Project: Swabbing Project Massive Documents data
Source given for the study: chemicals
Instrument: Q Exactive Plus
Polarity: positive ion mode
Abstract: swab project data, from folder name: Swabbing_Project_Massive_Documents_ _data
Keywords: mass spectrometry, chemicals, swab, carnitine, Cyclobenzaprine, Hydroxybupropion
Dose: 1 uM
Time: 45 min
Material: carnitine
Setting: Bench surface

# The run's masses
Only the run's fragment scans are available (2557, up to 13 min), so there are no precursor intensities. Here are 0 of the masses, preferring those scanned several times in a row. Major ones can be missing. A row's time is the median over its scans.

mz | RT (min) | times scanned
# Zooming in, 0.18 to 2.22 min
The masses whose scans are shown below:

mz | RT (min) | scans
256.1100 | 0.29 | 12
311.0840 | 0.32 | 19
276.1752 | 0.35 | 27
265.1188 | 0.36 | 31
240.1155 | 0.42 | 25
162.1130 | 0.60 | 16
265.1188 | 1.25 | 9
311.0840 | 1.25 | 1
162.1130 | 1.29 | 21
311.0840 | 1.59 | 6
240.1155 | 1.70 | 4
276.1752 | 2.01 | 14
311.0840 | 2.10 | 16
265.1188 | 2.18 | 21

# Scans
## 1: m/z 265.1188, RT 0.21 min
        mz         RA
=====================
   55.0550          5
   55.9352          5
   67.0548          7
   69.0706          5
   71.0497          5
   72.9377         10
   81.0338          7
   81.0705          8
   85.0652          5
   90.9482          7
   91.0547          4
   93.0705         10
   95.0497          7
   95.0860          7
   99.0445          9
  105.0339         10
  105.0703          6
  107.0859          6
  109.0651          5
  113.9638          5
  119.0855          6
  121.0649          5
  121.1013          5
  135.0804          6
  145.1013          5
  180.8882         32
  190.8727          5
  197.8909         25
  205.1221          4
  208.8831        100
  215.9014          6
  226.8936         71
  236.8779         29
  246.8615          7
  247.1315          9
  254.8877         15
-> Composition C13H17N2O4+; not identified further. A better scan would help confirm this. Some main peaks are unassigned, so the spectrum may be mixed.

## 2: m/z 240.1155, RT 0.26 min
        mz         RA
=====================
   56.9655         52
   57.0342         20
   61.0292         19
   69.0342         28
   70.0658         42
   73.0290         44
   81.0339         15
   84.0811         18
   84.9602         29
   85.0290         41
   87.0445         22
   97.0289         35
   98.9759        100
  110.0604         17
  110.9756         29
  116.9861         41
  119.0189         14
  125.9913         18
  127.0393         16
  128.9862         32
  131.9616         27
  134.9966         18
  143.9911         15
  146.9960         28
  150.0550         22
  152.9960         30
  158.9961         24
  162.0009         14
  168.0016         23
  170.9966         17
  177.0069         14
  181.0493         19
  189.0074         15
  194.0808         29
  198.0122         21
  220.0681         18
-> Reads as calcium adduct ion (CaC10H20N2O2+).

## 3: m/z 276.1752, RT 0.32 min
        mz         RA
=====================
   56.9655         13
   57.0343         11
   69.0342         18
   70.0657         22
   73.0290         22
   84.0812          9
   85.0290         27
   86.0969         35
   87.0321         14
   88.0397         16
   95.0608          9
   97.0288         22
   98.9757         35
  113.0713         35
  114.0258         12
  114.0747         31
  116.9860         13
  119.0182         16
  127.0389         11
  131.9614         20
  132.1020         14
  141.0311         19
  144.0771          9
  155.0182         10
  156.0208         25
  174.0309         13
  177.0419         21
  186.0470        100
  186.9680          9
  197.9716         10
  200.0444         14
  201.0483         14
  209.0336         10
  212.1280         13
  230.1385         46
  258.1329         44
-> Reads as inorganic or metal-containing ion. A better scan would help confirm this.

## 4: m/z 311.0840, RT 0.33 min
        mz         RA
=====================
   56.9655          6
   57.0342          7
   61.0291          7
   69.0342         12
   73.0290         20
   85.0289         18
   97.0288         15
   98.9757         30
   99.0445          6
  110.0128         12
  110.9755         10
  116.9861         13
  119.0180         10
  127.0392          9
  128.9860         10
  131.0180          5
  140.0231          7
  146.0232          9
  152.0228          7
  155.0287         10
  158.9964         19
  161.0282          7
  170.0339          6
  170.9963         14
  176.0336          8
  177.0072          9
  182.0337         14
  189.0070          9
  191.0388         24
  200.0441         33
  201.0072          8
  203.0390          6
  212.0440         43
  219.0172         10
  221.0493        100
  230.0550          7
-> Reads as calcium adduct ion (CaC10H23O6S+).

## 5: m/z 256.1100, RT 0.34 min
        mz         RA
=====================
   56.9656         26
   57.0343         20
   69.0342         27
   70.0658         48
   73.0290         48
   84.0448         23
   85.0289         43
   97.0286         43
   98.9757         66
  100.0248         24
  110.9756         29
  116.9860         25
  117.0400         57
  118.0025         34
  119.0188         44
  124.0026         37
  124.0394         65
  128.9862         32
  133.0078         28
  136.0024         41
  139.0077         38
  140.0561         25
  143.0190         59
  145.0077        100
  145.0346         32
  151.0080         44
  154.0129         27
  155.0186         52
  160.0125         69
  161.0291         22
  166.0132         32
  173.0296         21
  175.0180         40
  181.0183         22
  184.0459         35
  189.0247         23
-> Reads as inorganic or metal-containing ion. A better scan would help confirm this.

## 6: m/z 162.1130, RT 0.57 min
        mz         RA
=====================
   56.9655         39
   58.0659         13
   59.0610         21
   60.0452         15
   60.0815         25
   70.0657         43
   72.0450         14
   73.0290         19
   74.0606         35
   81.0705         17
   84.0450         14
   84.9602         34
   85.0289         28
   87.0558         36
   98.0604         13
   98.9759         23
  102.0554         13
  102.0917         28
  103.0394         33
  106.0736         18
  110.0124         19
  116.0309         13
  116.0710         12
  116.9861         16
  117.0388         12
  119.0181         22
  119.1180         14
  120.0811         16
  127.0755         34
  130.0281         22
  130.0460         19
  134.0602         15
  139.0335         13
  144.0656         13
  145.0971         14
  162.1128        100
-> Tentative composition C7H16NO3+.

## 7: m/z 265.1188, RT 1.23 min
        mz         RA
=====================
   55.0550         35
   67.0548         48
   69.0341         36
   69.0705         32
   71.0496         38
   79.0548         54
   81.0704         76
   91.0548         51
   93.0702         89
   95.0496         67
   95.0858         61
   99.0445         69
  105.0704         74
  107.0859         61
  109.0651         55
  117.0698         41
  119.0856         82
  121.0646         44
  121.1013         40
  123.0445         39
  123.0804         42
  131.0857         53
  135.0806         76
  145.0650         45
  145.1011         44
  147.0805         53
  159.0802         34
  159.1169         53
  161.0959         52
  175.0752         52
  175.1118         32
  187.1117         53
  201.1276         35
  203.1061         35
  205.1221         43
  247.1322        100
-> Composition C13H17N2O4+; not identified further. A better scan would help confirm this.
Annotated peaks:
  55.0550 C4H7+
  67.0548 C5H7+ loss of C8H10N2O4
  69.0341 C4H5O+ loss of C9H12N2O3
  69.0705 C5H9+ loss of C8H8N2O4
  71.0496 C4H7O+ loss of C9H10N2O3
  79.0548 C6H7+ loss of C7H10N2O4
  81.0704 C6H9+ loss of C7H8N2O4
  91.0548 C7H7+ loss of C6H10N2O4
  93.0702 C7H9+ loss of C6H8N2O4
  95.0496 C6H7O+ loss of C7H10N2O3
  95.0858 C7H11+ loss of C6H6N2O4
  99.0445 C5H7O2+ loss of C8H10N2O2
  105.0704 C8H9+ loss of C5H8N2O4
  107.0859 C8H11+ loss of C5H6N2O4
  109.0651 C7H9O+ loss of C6H8N2O3
  117.0698 C9H9+ loss of C4H8N2O4
  119.0856 C9H11+ loss of C4H6N2O4
  121.0646 C8H9O+ loss of C5H8N2O3
  121.1013 C9H13+ loss of C4H4N2O4
  123.0445 C7H7O2+ loss of C6H10N2O2
  123.0804 C8H11O+ loss of C5H6N2O3
  131.0857 C10H11+ loss of C3H6N2O4
  135.0806 C9H11O+ loss of C4H6N2O3
  145.0650 C10H9O+ loss of C3H8N2O3
  145.1011 C11H13+ loss of C2H4N2O4
  147.0805 C10H11O+ loss of C3H6N2O3
  159.0802 C11H11O+ loss of C2H6N2O3
  159.1169 C12H15+ loss of CH2N2O4
  161.0959 C11H13O+ loss of C2H4N2O3
  175.0752 C11H11O2+ loss of C2H6N2O2
  175.1118 C12H15O+ loss of CH2N2O3

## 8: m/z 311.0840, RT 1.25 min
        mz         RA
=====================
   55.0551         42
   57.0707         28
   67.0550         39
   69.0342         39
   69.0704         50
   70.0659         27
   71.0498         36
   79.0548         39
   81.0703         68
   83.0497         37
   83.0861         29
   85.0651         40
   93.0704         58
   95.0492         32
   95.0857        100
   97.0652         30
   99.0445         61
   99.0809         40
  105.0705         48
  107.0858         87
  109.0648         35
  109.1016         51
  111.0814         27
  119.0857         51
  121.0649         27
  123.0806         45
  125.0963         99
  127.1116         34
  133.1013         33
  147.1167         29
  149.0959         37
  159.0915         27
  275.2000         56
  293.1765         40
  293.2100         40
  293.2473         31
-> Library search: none. No confident formula. Low-mass fragments fit 159.0915 C10H11N2+, 119.0857 C9H11+, 111.0814 C7H11O+, 109.1016 C8H13+, 107.0858 C8H11+, 105.0705 C8H9+, 95.0857 C7H11+, 93.0704 C7H9+, 83.0861 C6H11+, 83.0497 C5H7O+, 81.0703 C6H9+, 79.0548 C6H7+, 71.0498 C4H7O+, 70.0659 C4H8N+, 69.0704 C5H9+, 69.0342 C4H5O+, 67.0550 C5H7+, 57.0707 C4H9+, 55.0551 C4H7+. Often a marker: 159.0915 (tryptophan immonium), 70.0659 (proline immonium); isomers are possible.

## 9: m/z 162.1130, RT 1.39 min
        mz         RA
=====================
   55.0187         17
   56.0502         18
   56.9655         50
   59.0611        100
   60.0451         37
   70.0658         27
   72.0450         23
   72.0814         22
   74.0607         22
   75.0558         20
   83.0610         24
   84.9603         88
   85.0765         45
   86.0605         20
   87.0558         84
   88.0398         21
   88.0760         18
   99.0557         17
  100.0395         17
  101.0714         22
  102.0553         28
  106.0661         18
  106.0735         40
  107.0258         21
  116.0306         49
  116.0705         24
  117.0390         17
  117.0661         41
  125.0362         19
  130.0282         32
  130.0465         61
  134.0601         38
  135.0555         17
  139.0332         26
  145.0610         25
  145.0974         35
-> Tentative composition C7H16NO3+. Some main peaks are unassigned, so the spectrum may be mixed.

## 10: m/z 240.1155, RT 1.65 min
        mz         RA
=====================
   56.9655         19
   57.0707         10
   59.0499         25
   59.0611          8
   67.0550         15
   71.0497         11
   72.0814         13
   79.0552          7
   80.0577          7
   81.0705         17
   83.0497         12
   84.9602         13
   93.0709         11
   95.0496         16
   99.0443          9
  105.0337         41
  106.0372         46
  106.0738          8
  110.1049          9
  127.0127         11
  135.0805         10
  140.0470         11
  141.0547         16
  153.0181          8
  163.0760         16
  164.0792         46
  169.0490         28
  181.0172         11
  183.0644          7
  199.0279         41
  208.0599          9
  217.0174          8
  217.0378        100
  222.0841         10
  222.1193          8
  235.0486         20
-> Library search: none. No confident formula. Low-mass fragments fit 93.0709 C7H9+, 83.0497 C5H7O+, 81.0705 C6H9+, 79.0552 C6H7+, 72.0814 C4H10N+, 71.0497 C4H7O+, 67.0550 C5H7+, 59.0611 C2H7N2+, 59.0499 C3H7O+, 57.0707 C4H9+.

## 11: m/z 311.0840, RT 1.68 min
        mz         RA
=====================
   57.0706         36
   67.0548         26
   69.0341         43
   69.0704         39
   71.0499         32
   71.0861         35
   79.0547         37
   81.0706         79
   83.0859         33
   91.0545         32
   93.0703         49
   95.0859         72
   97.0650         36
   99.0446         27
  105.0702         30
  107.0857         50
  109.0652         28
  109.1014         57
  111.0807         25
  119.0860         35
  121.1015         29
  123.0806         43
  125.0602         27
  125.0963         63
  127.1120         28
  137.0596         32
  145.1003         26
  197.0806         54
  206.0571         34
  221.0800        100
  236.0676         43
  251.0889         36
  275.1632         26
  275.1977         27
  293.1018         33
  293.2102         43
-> Reads as calcium adduct ion (CaC16H17NO3+). A better scan would help confirm this.

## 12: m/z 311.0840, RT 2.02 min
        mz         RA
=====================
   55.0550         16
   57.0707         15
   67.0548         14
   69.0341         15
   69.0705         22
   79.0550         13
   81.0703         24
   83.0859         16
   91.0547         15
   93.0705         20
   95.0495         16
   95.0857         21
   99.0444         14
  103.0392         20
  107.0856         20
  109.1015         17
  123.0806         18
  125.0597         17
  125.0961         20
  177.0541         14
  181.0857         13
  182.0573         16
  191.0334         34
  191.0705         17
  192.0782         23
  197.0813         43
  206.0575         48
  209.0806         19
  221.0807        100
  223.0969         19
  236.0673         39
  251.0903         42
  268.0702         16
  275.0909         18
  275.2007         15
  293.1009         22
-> Reads as calcium adduct ion (CaC16H17NO3+). A better scan would help confirm this.

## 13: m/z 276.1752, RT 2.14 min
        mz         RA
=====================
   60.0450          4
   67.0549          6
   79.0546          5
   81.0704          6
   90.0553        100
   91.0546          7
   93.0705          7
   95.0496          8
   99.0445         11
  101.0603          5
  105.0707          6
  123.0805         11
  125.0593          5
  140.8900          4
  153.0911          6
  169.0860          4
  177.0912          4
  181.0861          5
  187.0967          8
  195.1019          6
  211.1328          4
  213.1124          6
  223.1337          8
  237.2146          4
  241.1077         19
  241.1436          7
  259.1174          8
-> Tentative composition C20H22N+. This spectrum alone may not be enough to confirm it. Some main peaks are unassigned, so the spectrum may be mixed.

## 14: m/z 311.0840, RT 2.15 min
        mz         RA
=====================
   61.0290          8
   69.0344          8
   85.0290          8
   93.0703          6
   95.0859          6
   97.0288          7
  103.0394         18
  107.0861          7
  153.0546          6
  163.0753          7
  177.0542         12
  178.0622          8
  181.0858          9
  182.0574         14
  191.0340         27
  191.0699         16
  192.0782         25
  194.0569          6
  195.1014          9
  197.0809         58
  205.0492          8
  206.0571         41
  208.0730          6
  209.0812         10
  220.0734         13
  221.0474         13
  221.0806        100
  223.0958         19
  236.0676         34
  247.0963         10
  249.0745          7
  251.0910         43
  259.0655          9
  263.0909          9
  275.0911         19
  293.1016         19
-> Reads as calcium adduct ion (CaC16H17NO3+). A better scan would help confirm this.

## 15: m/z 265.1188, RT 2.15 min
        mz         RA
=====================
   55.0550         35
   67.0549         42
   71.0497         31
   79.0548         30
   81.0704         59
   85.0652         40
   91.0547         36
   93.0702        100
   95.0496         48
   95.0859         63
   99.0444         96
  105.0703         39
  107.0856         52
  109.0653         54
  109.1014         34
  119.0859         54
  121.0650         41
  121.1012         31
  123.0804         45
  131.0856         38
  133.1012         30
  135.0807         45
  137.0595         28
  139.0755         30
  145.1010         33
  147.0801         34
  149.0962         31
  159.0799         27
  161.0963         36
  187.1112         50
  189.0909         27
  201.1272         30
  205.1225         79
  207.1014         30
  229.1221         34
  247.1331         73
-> [M+H]+ of C13H16N2O4, probably Phenylacetylglutamine, NC(=O)CCC(NC(=O)Cc1ccccc1)C(=O)O. A better scan would help confirm this.
Ranked candidates for C13H16N2O4 [M+H]+:
  Phenylacetylglutamine, NC(=O)CCC(NC(=O)Cc1ccccc1)C(=O)O, p=0.74
  (2-phenylacetyl) (2S)-2,5-diamino-5-oxopentanoate, NC(=O)CCC(N)C(=O)OC(=O)Cc1ccccc1, p=0.03
  none of these, p=0.23
Annotated peaks:
  55.0550 C4H7+
  67.0549 C5H7+ loss of C8H10N2O4
  71.0497 C4H7O+ loss of C9H10N2O3
  79.0548 C6H7+ (piece *c1ccccc1)
  81.0704 C6H9+ loss of C7H8N2O4
  85.0652 C5H9O+ loss of C8H8N2O3
  91.0547 C7H7+ benzyl/tropylium
  93.0702 C7H9+ (piece *Cc1ccccc1)
  95.0496 C6H7O+ loss of C7H10N2O3
  95.0859 C7H11+ loss of C6H6N2O4
  99.0444 C5H7O2+ loss of C8H10N2O2
  105.0703 C8H9+ loss of C5H8N2O4
  107.0856 C8H11+ loss of C5H6N2O4
  109.0653 C7H9O+ loss of C6H8N2O3
  109.1014 C8H13+ loss of C5H4N2O4
  119.0859 C9H11+ loss of C4H6N2O4
  121.0650 C8H9O+ (piece *C(=O)Cc1ccccc1)
  121.1012 C9H13+ loss of C4H4N2O4
  123.0804 C8H11O+ loss of C5H6N2O3
  131.0856 C10H11+ loss of C3H6N2O4
  133.1012 C10H13+ loss of C3H4N2O4
  135.0807 C9H11O+ loss of C4H6N2O3
  137.0595 C8H9O2+ loss of C5H8N2O2
  139.0755 C8H11O2+ loss of C5H6N2O2
  145.1010 C11H13+ loss of C2H4N2O4
  147.0801 C10H11O+ loss of C3H6N2O3
  149.0962 C10H13O+ loss of C3H4N2O3
  159.0799 C11H11O+ loss of C2H6N2O3
  161.0963 C11H13O+ loss of C2H4N2O3
  189.0909 C12H13O2+ loss of CH4N2O2
  207.1014 C12H15O3+ loss of CH2N2O

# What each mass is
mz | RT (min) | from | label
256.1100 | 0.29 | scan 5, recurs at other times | probably an inorganic or metal-containing ion (perhaps background, or a peak's tail)
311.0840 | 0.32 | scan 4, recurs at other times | probably a calcium adduct ion (perhaps background, or a peak's tail)
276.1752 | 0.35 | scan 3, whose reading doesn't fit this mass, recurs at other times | unknown (perhaps background, or a peak's tail)
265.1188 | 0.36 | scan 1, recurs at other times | probably C13H17N2O4+ (the spectrum may be mixed) (perhaps background, or a peak's tail)
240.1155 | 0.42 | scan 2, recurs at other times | probably a calcium adduct ion (perhaps background, or a peak's tail)
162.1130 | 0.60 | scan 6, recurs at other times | tentatively C7H16NO3+ (perhaps background, or a peak's tail)
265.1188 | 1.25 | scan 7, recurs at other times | probably C13H17N2O4+ (perhaps background, or a peak's tail)
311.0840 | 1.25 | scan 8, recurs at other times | unknown (perhaps background, or a peak's tail)
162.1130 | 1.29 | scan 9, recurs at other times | tentatively C7H16NO3+ (the spectrum may be mixed) (perhaps background, or a peak's tail)
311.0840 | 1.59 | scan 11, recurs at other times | probably a calcium adduct ion (perhaps background, or a peak's tail)
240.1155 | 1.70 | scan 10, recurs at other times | unknown (perhaps background, or a peak's tail)
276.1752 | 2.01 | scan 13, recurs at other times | tentatively C20H22N+ (the spectrum may be mixed) (perhaps background, or a peak's tail)
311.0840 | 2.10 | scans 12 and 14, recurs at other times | probably a calcium adduct ion (perhaps background, or a peak's tail)
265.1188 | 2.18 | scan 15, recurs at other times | likely Phenylacetylglutamine, C13H16N2O4 [M+H]+ (perhaps background, or a peak's tail)